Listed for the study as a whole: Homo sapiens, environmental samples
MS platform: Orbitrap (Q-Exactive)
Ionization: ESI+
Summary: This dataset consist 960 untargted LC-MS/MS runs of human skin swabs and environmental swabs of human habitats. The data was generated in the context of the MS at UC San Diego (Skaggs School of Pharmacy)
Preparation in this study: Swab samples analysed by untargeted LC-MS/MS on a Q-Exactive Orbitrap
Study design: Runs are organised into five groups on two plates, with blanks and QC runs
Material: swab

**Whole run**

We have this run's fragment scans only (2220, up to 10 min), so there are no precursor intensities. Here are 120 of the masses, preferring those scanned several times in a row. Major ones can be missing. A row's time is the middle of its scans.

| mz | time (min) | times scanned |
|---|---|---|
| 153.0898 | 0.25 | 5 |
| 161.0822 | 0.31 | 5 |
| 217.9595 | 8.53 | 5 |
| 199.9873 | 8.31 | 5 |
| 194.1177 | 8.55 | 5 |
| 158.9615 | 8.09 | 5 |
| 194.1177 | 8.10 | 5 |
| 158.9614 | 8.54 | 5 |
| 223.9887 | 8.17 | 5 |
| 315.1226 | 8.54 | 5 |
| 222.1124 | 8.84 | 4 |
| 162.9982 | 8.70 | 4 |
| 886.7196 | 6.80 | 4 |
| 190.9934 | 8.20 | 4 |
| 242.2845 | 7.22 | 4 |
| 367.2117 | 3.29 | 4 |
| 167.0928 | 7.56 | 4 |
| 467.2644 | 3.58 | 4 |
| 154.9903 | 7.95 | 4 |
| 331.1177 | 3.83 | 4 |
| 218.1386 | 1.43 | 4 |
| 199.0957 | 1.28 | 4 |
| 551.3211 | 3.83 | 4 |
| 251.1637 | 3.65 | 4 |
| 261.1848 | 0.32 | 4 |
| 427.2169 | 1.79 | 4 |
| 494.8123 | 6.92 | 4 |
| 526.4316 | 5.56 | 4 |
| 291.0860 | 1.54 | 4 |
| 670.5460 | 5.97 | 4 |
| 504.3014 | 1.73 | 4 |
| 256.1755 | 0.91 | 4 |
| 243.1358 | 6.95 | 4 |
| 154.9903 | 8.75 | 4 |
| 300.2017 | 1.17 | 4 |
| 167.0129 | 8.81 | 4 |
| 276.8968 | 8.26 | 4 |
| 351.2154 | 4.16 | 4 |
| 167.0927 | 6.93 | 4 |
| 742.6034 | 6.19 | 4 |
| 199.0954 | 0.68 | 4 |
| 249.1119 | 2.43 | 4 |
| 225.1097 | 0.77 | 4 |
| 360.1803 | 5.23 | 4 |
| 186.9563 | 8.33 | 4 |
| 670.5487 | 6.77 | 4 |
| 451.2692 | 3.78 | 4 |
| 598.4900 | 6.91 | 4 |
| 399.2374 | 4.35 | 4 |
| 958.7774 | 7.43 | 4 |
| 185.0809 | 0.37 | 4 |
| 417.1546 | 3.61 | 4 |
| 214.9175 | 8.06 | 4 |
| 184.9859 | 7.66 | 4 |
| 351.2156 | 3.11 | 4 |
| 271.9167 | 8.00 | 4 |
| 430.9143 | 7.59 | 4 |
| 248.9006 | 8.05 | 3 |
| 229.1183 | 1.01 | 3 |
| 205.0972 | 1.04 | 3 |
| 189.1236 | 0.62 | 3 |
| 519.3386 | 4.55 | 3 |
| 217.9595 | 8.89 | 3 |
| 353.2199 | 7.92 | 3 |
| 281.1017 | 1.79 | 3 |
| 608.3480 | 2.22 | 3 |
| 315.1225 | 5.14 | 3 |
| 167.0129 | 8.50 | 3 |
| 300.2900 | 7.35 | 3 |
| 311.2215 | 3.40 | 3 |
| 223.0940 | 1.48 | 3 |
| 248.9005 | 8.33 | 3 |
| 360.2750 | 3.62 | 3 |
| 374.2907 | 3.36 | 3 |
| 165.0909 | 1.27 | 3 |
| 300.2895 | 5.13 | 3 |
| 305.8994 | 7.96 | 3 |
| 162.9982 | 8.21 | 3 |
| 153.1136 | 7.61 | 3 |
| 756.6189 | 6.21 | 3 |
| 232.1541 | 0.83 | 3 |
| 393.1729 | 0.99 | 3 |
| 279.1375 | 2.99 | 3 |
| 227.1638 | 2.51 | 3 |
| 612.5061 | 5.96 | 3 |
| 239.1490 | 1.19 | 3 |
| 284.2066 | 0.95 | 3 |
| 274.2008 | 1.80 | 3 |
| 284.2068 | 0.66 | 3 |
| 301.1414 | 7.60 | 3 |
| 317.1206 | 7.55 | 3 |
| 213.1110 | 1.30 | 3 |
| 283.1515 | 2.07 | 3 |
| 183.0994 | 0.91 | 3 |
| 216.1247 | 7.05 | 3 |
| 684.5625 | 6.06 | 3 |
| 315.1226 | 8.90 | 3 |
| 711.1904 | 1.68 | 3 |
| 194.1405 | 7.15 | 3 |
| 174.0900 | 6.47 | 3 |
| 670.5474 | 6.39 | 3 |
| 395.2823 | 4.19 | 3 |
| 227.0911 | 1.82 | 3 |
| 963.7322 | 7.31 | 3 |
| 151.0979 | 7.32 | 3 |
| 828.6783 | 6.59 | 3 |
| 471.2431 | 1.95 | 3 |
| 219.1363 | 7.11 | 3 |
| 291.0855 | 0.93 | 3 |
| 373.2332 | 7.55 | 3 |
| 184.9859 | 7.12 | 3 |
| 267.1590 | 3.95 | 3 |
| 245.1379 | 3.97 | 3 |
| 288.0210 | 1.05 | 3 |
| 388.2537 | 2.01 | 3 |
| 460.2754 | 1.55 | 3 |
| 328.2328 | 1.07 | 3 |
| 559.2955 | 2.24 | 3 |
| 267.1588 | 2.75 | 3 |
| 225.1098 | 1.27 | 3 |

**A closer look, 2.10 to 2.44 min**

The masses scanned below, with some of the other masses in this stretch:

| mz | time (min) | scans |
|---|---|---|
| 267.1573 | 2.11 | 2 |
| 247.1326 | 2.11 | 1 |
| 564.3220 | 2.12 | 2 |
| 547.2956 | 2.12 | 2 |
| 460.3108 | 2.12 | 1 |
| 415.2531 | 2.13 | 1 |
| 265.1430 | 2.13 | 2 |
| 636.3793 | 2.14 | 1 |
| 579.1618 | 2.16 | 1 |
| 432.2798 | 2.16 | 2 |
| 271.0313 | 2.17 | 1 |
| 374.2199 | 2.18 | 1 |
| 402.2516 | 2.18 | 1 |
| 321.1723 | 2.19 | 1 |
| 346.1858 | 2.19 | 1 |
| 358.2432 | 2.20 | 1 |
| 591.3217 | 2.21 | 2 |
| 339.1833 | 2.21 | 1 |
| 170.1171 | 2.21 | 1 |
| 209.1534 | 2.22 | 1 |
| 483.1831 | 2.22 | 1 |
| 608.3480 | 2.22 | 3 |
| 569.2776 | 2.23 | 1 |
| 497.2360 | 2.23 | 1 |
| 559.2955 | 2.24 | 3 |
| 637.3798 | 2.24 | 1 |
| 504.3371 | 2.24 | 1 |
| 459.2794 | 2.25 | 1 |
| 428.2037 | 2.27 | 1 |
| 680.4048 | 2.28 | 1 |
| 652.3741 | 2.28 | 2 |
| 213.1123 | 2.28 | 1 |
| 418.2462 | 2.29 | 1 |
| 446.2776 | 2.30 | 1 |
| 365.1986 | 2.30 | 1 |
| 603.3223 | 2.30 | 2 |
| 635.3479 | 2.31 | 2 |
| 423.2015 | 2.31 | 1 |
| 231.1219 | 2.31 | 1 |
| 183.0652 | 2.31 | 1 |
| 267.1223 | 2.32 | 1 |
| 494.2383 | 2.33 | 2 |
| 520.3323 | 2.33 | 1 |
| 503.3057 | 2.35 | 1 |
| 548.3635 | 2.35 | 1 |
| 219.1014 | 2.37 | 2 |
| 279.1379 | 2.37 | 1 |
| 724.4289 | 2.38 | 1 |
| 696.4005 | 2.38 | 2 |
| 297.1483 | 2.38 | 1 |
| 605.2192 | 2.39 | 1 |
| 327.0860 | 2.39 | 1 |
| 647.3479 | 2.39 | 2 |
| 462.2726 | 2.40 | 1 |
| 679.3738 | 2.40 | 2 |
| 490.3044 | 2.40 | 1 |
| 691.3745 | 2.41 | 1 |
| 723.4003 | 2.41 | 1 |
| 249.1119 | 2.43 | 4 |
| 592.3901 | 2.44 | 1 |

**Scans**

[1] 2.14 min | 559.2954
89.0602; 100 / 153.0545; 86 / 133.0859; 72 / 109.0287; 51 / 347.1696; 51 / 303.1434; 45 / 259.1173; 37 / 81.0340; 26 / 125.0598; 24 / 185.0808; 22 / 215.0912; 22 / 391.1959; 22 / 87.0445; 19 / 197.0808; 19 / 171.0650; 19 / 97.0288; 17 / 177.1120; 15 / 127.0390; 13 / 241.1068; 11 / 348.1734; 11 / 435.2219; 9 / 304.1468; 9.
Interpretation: Small ions: 133.0859 C6H13O3+, 127.0390 C6H7O3+, 125.0598 C7H9O2+, 109.0287 C6H5O2+, 97.0288 C5H5O2+, 89.0602 C4H9O2+, 87.0445 C4H7O2+, 81.0340 C5H5O+. Often a marker: 133.0859 (polyethylene glycol unit), 89.0602 (polyethylene glycol unit); isomers are possible. No formula scored well. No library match.

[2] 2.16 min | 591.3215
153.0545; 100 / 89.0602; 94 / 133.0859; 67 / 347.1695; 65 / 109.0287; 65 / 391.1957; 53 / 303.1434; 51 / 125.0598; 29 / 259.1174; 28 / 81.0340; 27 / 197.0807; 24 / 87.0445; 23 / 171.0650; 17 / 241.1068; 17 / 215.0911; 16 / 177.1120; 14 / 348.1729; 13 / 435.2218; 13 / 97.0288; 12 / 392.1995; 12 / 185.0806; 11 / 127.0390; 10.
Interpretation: Small ions: 133.0859 C6H13O3+, 127.0390 C6H7O3+, 125.0598 C7H9O2+, 109.0287 C6H5O2+, 97.0288 C5H5O2+, 89.0602 C4H9O2+, 87.0445 C4H7O2+, 81.0340 C5H5O+. Often a marker: 133.0859 (polyethylene glycol unit), 89.0602 (polyethylene glycol unit); isomers are possible. No formula scored well. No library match.

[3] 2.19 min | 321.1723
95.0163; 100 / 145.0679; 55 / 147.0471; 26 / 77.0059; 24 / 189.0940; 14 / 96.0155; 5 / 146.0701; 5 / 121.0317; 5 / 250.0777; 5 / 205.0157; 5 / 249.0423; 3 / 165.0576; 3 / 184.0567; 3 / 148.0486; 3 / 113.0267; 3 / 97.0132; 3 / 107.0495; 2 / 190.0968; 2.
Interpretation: Ranked ion formulas (unconfirmed): C15H29O5S+ 0.20. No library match.

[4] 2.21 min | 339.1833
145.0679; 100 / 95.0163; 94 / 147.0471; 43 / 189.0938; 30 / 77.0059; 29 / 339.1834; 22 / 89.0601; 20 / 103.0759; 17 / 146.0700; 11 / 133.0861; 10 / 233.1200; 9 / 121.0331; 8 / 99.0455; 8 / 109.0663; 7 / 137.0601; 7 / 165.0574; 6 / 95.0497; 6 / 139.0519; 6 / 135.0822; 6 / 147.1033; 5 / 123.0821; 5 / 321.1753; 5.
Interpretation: Small ions: 133.0861 C6H13O3+, 103.0759 C5H11O2+, 95.0497 C6H7O+, 89.0601 C4H9O2+. Often a marker: 89.0601 (polyethylene glycol unit); isomers are possible. Ranked ion formulas (unconfirmed): C15H31O6S+ 0.47. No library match.

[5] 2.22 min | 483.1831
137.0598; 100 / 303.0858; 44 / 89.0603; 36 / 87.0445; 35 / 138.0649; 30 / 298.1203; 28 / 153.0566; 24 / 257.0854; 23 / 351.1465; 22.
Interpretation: Small ions: 89.0603 C4H9O2+, 87.0445 C4H7O2+. Often a marker: 89.0603 (polyethylene glycol unit); isomers are possible. No formula scored well. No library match.

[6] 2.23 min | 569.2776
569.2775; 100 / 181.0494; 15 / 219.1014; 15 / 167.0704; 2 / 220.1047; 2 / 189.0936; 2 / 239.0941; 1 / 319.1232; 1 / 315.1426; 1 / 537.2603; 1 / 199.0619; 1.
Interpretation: C23H46NaO14+; most likely C23H46O14 as [M+Na]+. No structure assigned. This ion alone may not settle the call.
Assigned peaks: 167.0704 C9H11O3+; 181.0494 C9H9O4+; 219.1014 C13H15O3+; 315.1426 C13H24NaO7+; 319.1232 C10H23O11+; 569.2775 C23H46NaO14+ precursor

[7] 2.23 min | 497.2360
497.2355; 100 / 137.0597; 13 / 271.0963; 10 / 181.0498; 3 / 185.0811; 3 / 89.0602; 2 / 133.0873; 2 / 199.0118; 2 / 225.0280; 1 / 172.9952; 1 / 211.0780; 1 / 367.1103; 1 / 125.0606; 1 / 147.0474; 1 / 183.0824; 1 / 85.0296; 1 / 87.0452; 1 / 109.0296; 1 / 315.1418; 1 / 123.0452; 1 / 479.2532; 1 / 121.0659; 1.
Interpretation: Small ions: 125.0606 C7H9O2+, 89.0602 C4H9O2+. Often a marker: 89.0602 (polyethylene glycol unit); isomers are possible. No formula scored well. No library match.

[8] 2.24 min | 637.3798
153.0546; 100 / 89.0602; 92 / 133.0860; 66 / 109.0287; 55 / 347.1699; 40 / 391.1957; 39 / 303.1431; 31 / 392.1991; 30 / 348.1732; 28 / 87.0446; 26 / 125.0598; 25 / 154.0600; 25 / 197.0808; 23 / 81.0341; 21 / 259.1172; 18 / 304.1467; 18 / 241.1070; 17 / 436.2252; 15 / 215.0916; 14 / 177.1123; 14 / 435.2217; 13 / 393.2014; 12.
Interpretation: Small ions: 133.0860 C6H13O3+, 125.0598 C7H9O2+, 109.0287 C6H5O2+, 89.0602 C4H9O2+, 87.0446 C4H7O2+, 81.0341 C5H5O+. Often a marker: 133.0860 (polyethylene glycol unit), 89.0602 (polyethylene glycol unit); isomers are possible. No formula scored well. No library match.

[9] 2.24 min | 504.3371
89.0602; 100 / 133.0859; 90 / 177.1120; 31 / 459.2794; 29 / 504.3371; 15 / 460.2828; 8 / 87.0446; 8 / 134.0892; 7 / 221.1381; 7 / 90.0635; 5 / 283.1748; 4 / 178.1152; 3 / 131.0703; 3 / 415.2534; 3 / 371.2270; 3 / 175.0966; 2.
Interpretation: Tentatively CCOCCOCCOCCOCCOCCOCCOCCOCCOCCOCCO (C22H46O11, [M+NH4]+). Likely class: Organooxygen compounds.
Chance of each structure for C22H46O11 [M+NH4]+: CCOCCOCCOCCOCCOCCOCCOCCOCCOCCOCCO, p=64%; OCCOCCOCCOCCOCCCCOCCOCCOCCOCCOCCO, p=3%; other, p=33%
Assigned peaks: 87.0446 C4H7O2+; 89.0602 C4H9O2+; 133.0859 C6H13O3+; 177.1120 C8H17O4+; 221.1381 C10H21O5+; 459.2794 C20H43O11+ loss of C2H7N; 504.3371 C22H50NO11+ precursor

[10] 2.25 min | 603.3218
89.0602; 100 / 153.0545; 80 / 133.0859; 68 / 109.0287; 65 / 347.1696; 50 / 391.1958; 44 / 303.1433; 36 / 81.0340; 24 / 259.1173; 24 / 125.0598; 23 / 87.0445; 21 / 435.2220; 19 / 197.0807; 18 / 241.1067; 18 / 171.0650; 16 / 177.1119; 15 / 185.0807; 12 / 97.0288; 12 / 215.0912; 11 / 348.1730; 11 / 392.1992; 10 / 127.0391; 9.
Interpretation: Small ions: 133.0859 C6H13O3+, 127.0391 C6H7O3+, 125.0598 C7H9O2+, 109.0287 C6H5O2+, 97.0288 C5H5O2+, 89.0602 C4H9O2+, 87.0445 C4H7O2+, 81.0340 C5H5O+. Often a marker: 133.0859 (polyethylene glycol unit), 89.0602 (polyethylene glycol unit); isomers are possible. No formula scored well. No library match.

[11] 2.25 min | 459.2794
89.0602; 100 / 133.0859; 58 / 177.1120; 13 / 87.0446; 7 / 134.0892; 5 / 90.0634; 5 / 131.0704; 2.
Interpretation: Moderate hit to decaethylene glycol, OCCOCCOCCOCCOCCOCCOCCOCCOCCOCCO; C20H42O11 as [M+H]+. The formula is firmer than the structure.
Assigned peaks: 87.0446 C4H7O2+; 89.0602 C4H9O2+; 131.0704 C6H11O3+; 133.0859 C6H13O3+; 177.1120 C8H17O4+

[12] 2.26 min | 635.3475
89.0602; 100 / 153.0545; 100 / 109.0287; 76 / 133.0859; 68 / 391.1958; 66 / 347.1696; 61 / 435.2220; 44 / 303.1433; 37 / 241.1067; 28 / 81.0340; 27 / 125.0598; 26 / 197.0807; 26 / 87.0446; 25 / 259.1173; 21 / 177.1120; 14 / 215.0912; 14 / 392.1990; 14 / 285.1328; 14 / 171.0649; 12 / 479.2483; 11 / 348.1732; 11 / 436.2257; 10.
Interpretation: Small ions: 133.0859 C6H13O3+, 125.0598 C7H9O2+, 109.0287 C6H5O2+, 89.0602 C4H9O2+, 87.0446 C4H7O2+, 81.0340 C5H5O+. Often a marker: 133.0859 (polyethylene glycol unit), 89.0602 (polyethylene glycol unit); isomers are possible. No formula scored well. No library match.

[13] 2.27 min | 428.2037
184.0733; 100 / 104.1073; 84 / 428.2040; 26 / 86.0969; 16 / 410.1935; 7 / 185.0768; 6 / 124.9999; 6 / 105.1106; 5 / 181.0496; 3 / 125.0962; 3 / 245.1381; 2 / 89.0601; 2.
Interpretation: Probably LPC 9:1;O2, C17H34NO9P, as [M+H]+.
Assigned peaks: 86.0969 C5H12N+; 104.1073 C5H14NO+; 124.9999 C2H6O4P+; 184.0733 C5H15NO4P+; 410.1935 C17H33NO8P+ loss of H2O; 428.2040 C17H35NO9P+ precursor

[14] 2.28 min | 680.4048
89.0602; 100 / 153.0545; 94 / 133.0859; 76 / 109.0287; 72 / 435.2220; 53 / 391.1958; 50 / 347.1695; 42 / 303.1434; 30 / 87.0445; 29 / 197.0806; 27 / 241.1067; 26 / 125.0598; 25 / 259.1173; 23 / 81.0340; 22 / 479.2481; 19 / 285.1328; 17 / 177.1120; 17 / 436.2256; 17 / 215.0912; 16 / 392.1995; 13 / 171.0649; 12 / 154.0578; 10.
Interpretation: Small ions: 133.0859 C6H13O3+, 125.0598 C7H9O2+, 109.0287 C6H5O2+, 89.0602 C4H9O2+, 87.0445 C4H7O2+, 81.0340 C5H5O+. Often a marker: 133.0859 (polyethylene glycol unit), 89.0602 (polyethylene glycol unit); isomers are possible. No formula scored well. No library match.

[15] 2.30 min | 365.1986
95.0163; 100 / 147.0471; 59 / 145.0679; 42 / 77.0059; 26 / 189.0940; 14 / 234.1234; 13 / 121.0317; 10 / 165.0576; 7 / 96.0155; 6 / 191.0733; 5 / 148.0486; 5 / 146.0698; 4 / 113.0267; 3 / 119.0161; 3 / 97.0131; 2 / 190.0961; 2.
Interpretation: Ranked ion formulas (unconfirmed): C17H33O6S+ 0.12. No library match.

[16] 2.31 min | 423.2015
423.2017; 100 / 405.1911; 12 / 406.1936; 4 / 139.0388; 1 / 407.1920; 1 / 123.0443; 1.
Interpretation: C22H31O8+; most likely C22H30O8 as [M+H]+. No structure assigned. A better scan would help confirm this.
Chance of each structure for C22H30O8 [M+H]+: 5,5'-Dimethoxysecoisolariciresinol, COc1cc(CC(CO)C(CO)Cc2cc(OC)c(O)c(OC)c2)cc(OC)c1O, p=40%; COc1cc(CC(O)C(O)CC(O)CCc2cc(OC)c(O)c(OC)c2)ccc1O, p=3%; other, p=57%
Assigned peaks: 123.0443 C7H7O2+; 139.0388 C7H7O3+; 405.1911 C22H29O7+ loss of H2O; 423.2017 C22H31O8+ precursor

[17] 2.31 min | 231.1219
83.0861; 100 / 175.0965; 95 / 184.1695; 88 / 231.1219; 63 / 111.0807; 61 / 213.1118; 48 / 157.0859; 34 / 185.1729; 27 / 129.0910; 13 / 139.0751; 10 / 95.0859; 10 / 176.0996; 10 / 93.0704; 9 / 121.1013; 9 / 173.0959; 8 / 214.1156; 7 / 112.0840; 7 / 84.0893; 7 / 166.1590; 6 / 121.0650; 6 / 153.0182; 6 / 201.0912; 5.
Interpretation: C11H19O5+; most likely C11H18O5 as [M+H]+. No structure assigned.
Chance of each structure for C11H18O5 [M+H]+: 8-(oxiran-2-ylmethoxy)-8-oxooctanoic acid, O=C(O)CCCCCCC(=O)OCC1CO1, p=23%; other, p=77%
Assigned peaks: 83.0861 C6H11+; 93.0704 C7H9+; 95.0859 C7H11+; 111.0807 C7H11O+; 121.0650 C8H9O+; 121.1013 C9H13+; 129.0910 C7H13O2+; 139.0751 C8H11O2+ loss of C3H8O3; 157.0859 C8H13O3+ loss of C3H6O2; 175.0965 C8H15O4+ loss of C3H4O; 213.1118 C11H17O4+ loss of H2O; 231.1219 C11H19O5+ precursor

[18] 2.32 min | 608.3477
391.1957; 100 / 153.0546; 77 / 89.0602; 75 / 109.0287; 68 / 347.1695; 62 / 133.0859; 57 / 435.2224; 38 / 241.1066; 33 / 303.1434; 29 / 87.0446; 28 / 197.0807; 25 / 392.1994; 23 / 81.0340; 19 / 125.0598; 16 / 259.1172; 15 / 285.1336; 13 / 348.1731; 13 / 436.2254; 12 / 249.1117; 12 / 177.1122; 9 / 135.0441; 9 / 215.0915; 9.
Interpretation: Small ions: 133.0859 C6H13O3+, 125.0598 C7H9O2+, 109.0287 C6H5O2+, 89.0602 C4H9O2+, 87.0446 C4H7O2+, 81.0340 C5H5O+. Often a marker: 133.0859 (polyethylene glycol unit), 89.0602 (polyethylene glycol unit); isomers are possible. No formula scored well. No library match.

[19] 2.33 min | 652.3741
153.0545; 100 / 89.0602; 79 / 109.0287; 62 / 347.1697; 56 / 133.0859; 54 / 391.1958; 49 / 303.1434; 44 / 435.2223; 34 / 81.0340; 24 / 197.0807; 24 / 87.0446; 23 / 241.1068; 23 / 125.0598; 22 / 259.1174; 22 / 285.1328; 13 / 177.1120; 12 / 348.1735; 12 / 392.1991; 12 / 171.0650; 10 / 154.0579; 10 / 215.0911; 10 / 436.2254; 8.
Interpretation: Small ions: 133.0859 C6H13O3+, 125.0598 C7H9O2+, 109.0287 C6H5O2+, 89.0602 C4H9O2+, 87.0446 C4H7O2+, 81.0340 C5H5O+. Often a marker: 133.0859 (polyethylene glycol unit), 89.0602 (polyethylene glycol unit); isomers are possible. No formula scored well. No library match.

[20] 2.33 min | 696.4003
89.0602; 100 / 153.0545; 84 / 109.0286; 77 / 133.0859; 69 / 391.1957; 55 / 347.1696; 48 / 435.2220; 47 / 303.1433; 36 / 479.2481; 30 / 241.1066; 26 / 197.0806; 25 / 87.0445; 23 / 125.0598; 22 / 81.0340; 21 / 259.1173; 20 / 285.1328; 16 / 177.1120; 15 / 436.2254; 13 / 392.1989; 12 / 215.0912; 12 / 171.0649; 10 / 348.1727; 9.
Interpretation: Small ions: 133.0859 C6H13O3+, 125.0598 C7H9O2+, 109.0286 C6H5O2+, 89.0602 C4H9O2+, 87.0445 C4H7O2+, 81.0340 C5H5O+. Often a marker: 133.0859 (polyethylene glycol unit), 89.0602 (polyethylene glycol unit); isomers are possible. No formula scored well. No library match.

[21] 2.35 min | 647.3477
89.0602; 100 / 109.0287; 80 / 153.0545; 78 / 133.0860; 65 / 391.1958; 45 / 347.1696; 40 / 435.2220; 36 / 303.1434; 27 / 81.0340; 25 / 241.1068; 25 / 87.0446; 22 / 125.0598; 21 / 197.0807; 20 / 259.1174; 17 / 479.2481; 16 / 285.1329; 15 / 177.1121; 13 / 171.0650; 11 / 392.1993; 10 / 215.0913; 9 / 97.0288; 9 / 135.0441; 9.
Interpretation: Small ions: 133.0860 C6H13O3+, 125.0598 C7H9O2+, 109.0287 C6H5O2+, 97.0288 C5H5O2+, 89.0602 C4H9O2+, 87.0446 C4H7O2+, 81.0340 C5H5O+. Often a marker: 133.0860 (polyethylene glycol unit), 89.0602 (polyethylene glycol unit); isomers are possible. No formula scored well. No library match.

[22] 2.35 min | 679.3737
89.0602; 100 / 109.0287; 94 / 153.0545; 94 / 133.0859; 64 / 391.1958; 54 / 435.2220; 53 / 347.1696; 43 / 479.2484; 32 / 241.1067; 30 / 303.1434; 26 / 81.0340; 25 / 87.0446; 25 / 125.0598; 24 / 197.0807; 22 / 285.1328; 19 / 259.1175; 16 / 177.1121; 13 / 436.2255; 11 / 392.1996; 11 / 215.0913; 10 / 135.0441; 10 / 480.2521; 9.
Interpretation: Small ions: 133.0859 C6H13O3+, 125.0598 C7H9O2+, 109.0287 C6H5O2+, 89.0602 C4H9O2+, 87.0446 C4H7O2+, 81.0340 C5H5O+. Often a marker: 133.0859 (polyethylene glycol unit), 89.0602 (polyethylene glycol unit); isomers are possible. No formula scored well. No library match.

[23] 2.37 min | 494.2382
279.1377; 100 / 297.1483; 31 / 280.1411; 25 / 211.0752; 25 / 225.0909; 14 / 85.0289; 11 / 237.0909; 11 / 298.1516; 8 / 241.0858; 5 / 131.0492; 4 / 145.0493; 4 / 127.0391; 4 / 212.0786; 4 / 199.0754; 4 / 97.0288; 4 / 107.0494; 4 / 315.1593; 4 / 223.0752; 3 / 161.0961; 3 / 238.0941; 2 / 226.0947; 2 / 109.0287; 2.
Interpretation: C25H36NO9+; most likely C25H32O9 as [M+NH4]+. No structure assigned.

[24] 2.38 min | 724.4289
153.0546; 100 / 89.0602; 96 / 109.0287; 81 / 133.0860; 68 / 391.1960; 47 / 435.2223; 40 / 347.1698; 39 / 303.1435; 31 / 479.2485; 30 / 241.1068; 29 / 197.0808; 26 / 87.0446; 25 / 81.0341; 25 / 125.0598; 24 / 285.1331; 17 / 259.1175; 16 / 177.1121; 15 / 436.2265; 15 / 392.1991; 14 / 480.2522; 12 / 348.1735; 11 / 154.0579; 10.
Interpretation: Small ions: 133.0860 C6H13O3+, 125.0598 C7H9O2+, 109.0287 C6H5O2+, 89.0602 C4H9O2+, 87.0446 C4H7O2+, 81.0341 C5H5O+. Often a marker: 133.0860 (polyethylene glycol unit), 89.0602 (polyethylene glycol unit); isomers are possible. Ranked ion formulas (unconfirmed): C38H62NO12+ 0.18; C35H66NO12S+ 0.18. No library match.

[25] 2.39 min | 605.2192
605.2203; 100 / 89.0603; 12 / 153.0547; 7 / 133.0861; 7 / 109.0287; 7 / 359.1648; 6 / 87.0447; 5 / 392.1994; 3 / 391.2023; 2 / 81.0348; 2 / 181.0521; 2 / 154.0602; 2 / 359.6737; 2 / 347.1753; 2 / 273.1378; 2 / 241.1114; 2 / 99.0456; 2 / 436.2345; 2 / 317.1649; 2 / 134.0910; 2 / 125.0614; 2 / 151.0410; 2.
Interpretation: C28H38NaO13+; most likely C28H38O13 as [M+Na]+. No structure assigned. A better scan would help confirm this.
Chance of each structure for C28H38O13 [M+Na]+: Lyoniresinol 9'-glucoside, COc1cc(C2c3c(cc(OC)c(O)c3OC)CC(CO)C2COC2OC(CO)C(O)C(O)C2O)cc(OC)c1O, p=39%; Lyoniresinol 9-glucoside, COc1cc(C2c3c(cc(OC)c(O)c3OC)CC(COC3OC(CO)C(O)C(O)C3O)C2CO)cc(OC)c1O, p=7%; other, p=54%
Assigned peaks: 87.0447 C4H7O2+; 89.0603 C4H9O2+; 109.0287 C6H5O2+; 133.0861 C6H13O3+; 153.0547 C8H9O3+; 392.1994 C25H28O4+•; 605.2203 C28H38NaO13+ precursor

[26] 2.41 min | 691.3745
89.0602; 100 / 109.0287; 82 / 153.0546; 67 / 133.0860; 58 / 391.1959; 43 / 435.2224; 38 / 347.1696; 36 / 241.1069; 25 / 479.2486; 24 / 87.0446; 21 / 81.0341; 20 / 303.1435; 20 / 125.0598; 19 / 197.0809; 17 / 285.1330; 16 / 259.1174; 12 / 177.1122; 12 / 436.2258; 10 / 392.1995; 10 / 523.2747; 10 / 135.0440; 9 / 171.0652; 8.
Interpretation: Small ions: 133.0860 C6H13O3+, 125.0598 C7H9O2+, 109.0287 C6H5O2+, 89.0602 C4H9O2+, 87.0446 C4H7O2+, 81.0341 C5H5O+. Often a marker: 133.0860 (polyethylene glycol unit), 89.0602 (polyethylene glycol unit); isomers are possible. No formula scored well. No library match.

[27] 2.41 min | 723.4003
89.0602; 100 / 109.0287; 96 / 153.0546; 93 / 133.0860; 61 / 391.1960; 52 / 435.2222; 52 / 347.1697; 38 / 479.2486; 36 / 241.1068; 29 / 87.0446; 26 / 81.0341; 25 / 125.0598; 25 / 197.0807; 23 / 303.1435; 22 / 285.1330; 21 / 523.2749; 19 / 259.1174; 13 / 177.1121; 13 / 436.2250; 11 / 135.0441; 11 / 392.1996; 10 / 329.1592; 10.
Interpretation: Small ions: 133.0860 C6H13O3+, 125.0598 C7H9O2+, 109.0287 C6H5O2+, 89.0602 C4H9O2+, 87.0446 C4H7O2+, 81.0341 C5H5O+. Often a marker: 133.0860 (polyethylene glycol unit), 89.0602 (polyethylene glycol unit); isomers are possible. No formula scored well. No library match.

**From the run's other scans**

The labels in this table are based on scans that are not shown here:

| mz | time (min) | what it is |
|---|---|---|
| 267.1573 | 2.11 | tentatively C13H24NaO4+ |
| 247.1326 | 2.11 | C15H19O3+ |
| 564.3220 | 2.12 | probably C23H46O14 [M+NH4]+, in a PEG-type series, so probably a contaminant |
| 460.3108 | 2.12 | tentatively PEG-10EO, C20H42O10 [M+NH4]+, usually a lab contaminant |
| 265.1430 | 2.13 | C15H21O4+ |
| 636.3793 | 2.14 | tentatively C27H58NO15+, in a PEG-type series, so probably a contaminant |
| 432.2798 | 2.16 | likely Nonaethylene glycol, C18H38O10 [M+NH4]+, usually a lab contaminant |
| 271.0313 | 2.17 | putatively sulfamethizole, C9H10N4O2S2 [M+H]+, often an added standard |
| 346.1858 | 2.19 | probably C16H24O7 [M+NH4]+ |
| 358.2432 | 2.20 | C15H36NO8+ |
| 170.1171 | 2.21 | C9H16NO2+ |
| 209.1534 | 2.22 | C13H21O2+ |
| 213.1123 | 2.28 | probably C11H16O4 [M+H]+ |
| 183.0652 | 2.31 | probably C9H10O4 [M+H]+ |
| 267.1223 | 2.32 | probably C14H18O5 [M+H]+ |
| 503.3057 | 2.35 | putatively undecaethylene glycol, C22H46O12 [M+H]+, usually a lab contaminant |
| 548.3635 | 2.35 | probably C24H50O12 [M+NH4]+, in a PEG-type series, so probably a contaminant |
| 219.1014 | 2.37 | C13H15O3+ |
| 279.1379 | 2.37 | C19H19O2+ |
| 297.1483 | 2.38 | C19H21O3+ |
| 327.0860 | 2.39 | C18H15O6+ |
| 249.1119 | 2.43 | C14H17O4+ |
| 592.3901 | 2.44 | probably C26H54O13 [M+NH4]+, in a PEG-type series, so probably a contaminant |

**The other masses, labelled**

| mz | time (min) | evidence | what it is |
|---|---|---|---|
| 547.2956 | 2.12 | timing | probably [M+H]+ of the molecule that gives 564.3220 (C23H46O14), in a PEG-type series, so probably a contaminant |
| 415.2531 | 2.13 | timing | probably [M+H]+ of the molecule that gives 432.2798 (likely Nonaethylene glycol), usually a lab contaminant |
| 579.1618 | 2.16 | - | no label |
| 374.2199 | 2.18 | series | likely an ethoxylated polymer, one of a series 44.026 Da apart in neutral mass |
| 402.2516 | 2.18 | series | likely an ethoxylated polymer, one of a series 44.026 Da apart in neutral mass |
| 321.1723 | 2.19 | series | likely an ethoxylated polymer, one of a series 44.026 Da apart in neutral mass |
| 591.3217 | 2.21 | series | likely an ethoxylated polymer, one of a series 44.026 Da apart in neutral mass |
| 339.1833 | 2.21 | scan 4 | no label |
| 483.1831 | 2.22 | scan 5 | no label |
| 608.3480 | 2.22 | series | likely an ethoxylated polymer, one of a series 44.026 Da apart in neutral mass |
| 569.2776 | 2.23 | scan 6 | probably C23H46O14 [M+Na]+ |
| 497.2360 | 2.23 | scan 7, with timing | probably [M+K]+ of the molecule that gives 459.2794 (tentatively decaethylene glycol or an isomer), usually a lab contaminant |
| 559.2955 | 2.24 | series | likely an ethoxylated polymer, one of a series 44.026 Da apart in neutral mass |
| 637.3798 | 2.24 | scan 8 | no label |
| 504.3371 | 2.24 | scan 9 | tentatively CCOCCOCCOCCOCCOCCOCCOCCOCCOCCOCCO, C22H46O11 [M+NH4]+, usually a lab contaminant |
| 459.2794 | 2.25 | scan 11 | tentatively decaethylene glycol or an isomer, C20H42O11 [M+H]+, usually a lab contaminant |
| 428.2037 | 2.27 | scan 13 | likely LPC 9:1;O2, C17H34NO9P [M+H]+ |
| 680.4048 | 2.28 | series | likely an ethoxylated polymer, one of a series 44.026 Da apart in neutral mass |
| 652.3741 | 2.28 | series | likely an ethoxylated polymer, one of a series 44.026 Da apart in neutral mass |
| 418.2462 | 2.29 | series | likely an ethoxylated polymer, one of a series 44.026 Da apart in neutral mass |
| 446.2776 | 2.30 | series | likely an ethoxylated polymer, one of a series 44.026 Da apart in neutral mass |
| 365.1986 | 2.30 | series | likely an ethoxylated polymer, one of a series 44.026 Da apart in neutral mass |
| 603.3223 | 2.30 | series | likely an ethoxylated polymer, one of a series 44.026 Da apart in neutral mass |
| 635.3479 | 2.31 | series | likely an ethoxylated polymer, one of a series 44.026 Da apart in neutral mass |
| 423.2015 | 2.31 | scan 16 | probably C22H30O8 [M+H]+ |
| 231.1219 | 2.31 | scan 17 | probably C11H18O5 [M+H]+ |
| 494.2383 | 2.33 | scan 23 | probably C25H32O9 [M+NH4]+ |
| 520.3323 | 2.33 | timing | probably [M+NH4]+ of the molecule that gives 503.3057 (putatively undecaethylene glycol), usually a lab contaminant |
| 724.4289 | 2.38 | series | likely an ethoxylated polymer, one of a series 44.026 Da apart in neutral mass |
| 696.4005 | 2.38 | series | likely an ethoxylated polymer, one of a series 44.026 Da apart in neutral mass |
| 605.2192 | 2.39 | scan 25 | probably C28H38O13 [M+Na]+ |
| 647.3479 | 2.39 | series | likely an ethoxylated polymer, one of a series 44.026 Da apart in neutral mass |
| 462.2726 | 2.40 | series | likely an ethoxylated polymer, one of a series 44.026 Da apart in neutral mass |
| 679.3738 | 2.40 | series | likely an ethoxylated polymer, one of a series 44.026 Da apart in neutral mass |
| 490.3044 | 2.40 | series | likely an ethoxylated polymer, one of a series 44.026 Da apart in neutral mass |
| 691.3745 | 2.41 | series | likely an ethoxylated polymer, one of a series 44.026 Da apart in neutral mass |
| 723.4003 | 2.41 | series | likely an ethoxylated polymer, one of a series 44.026 Da apart in neutral mass |

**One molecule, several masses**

- At 2.12 min, 2 masses probably come from one molecule, C23H46O14, in a PEG-type series, so probably a contaminant: 564.3220 [M+NH4]+ and 547.2956 [M+H]+.
- At 2.16 min, 2 masses probably come from one molecule, likely Nonaethylene glycol (C18H38O10), usually a lab contaminant: 432.2798 [M+NH4]+ and 415.2531 [M+H]+.
- At 2.25 min, 2 masses probably come from one molecule, tentatively decaethylene glycol or an isomer (C20H42O11), usually a lab contaminant: 459.2794 [M+H]+ and 497.2360 [M+K]+.
- At 2.35 min, 2 masses probably come from one molecule, putatively undecaethylene glycol (C22H46O12), usually a lab contaminant: 503.3057 [M+H]+ and 520.3323 [M+NH4]+.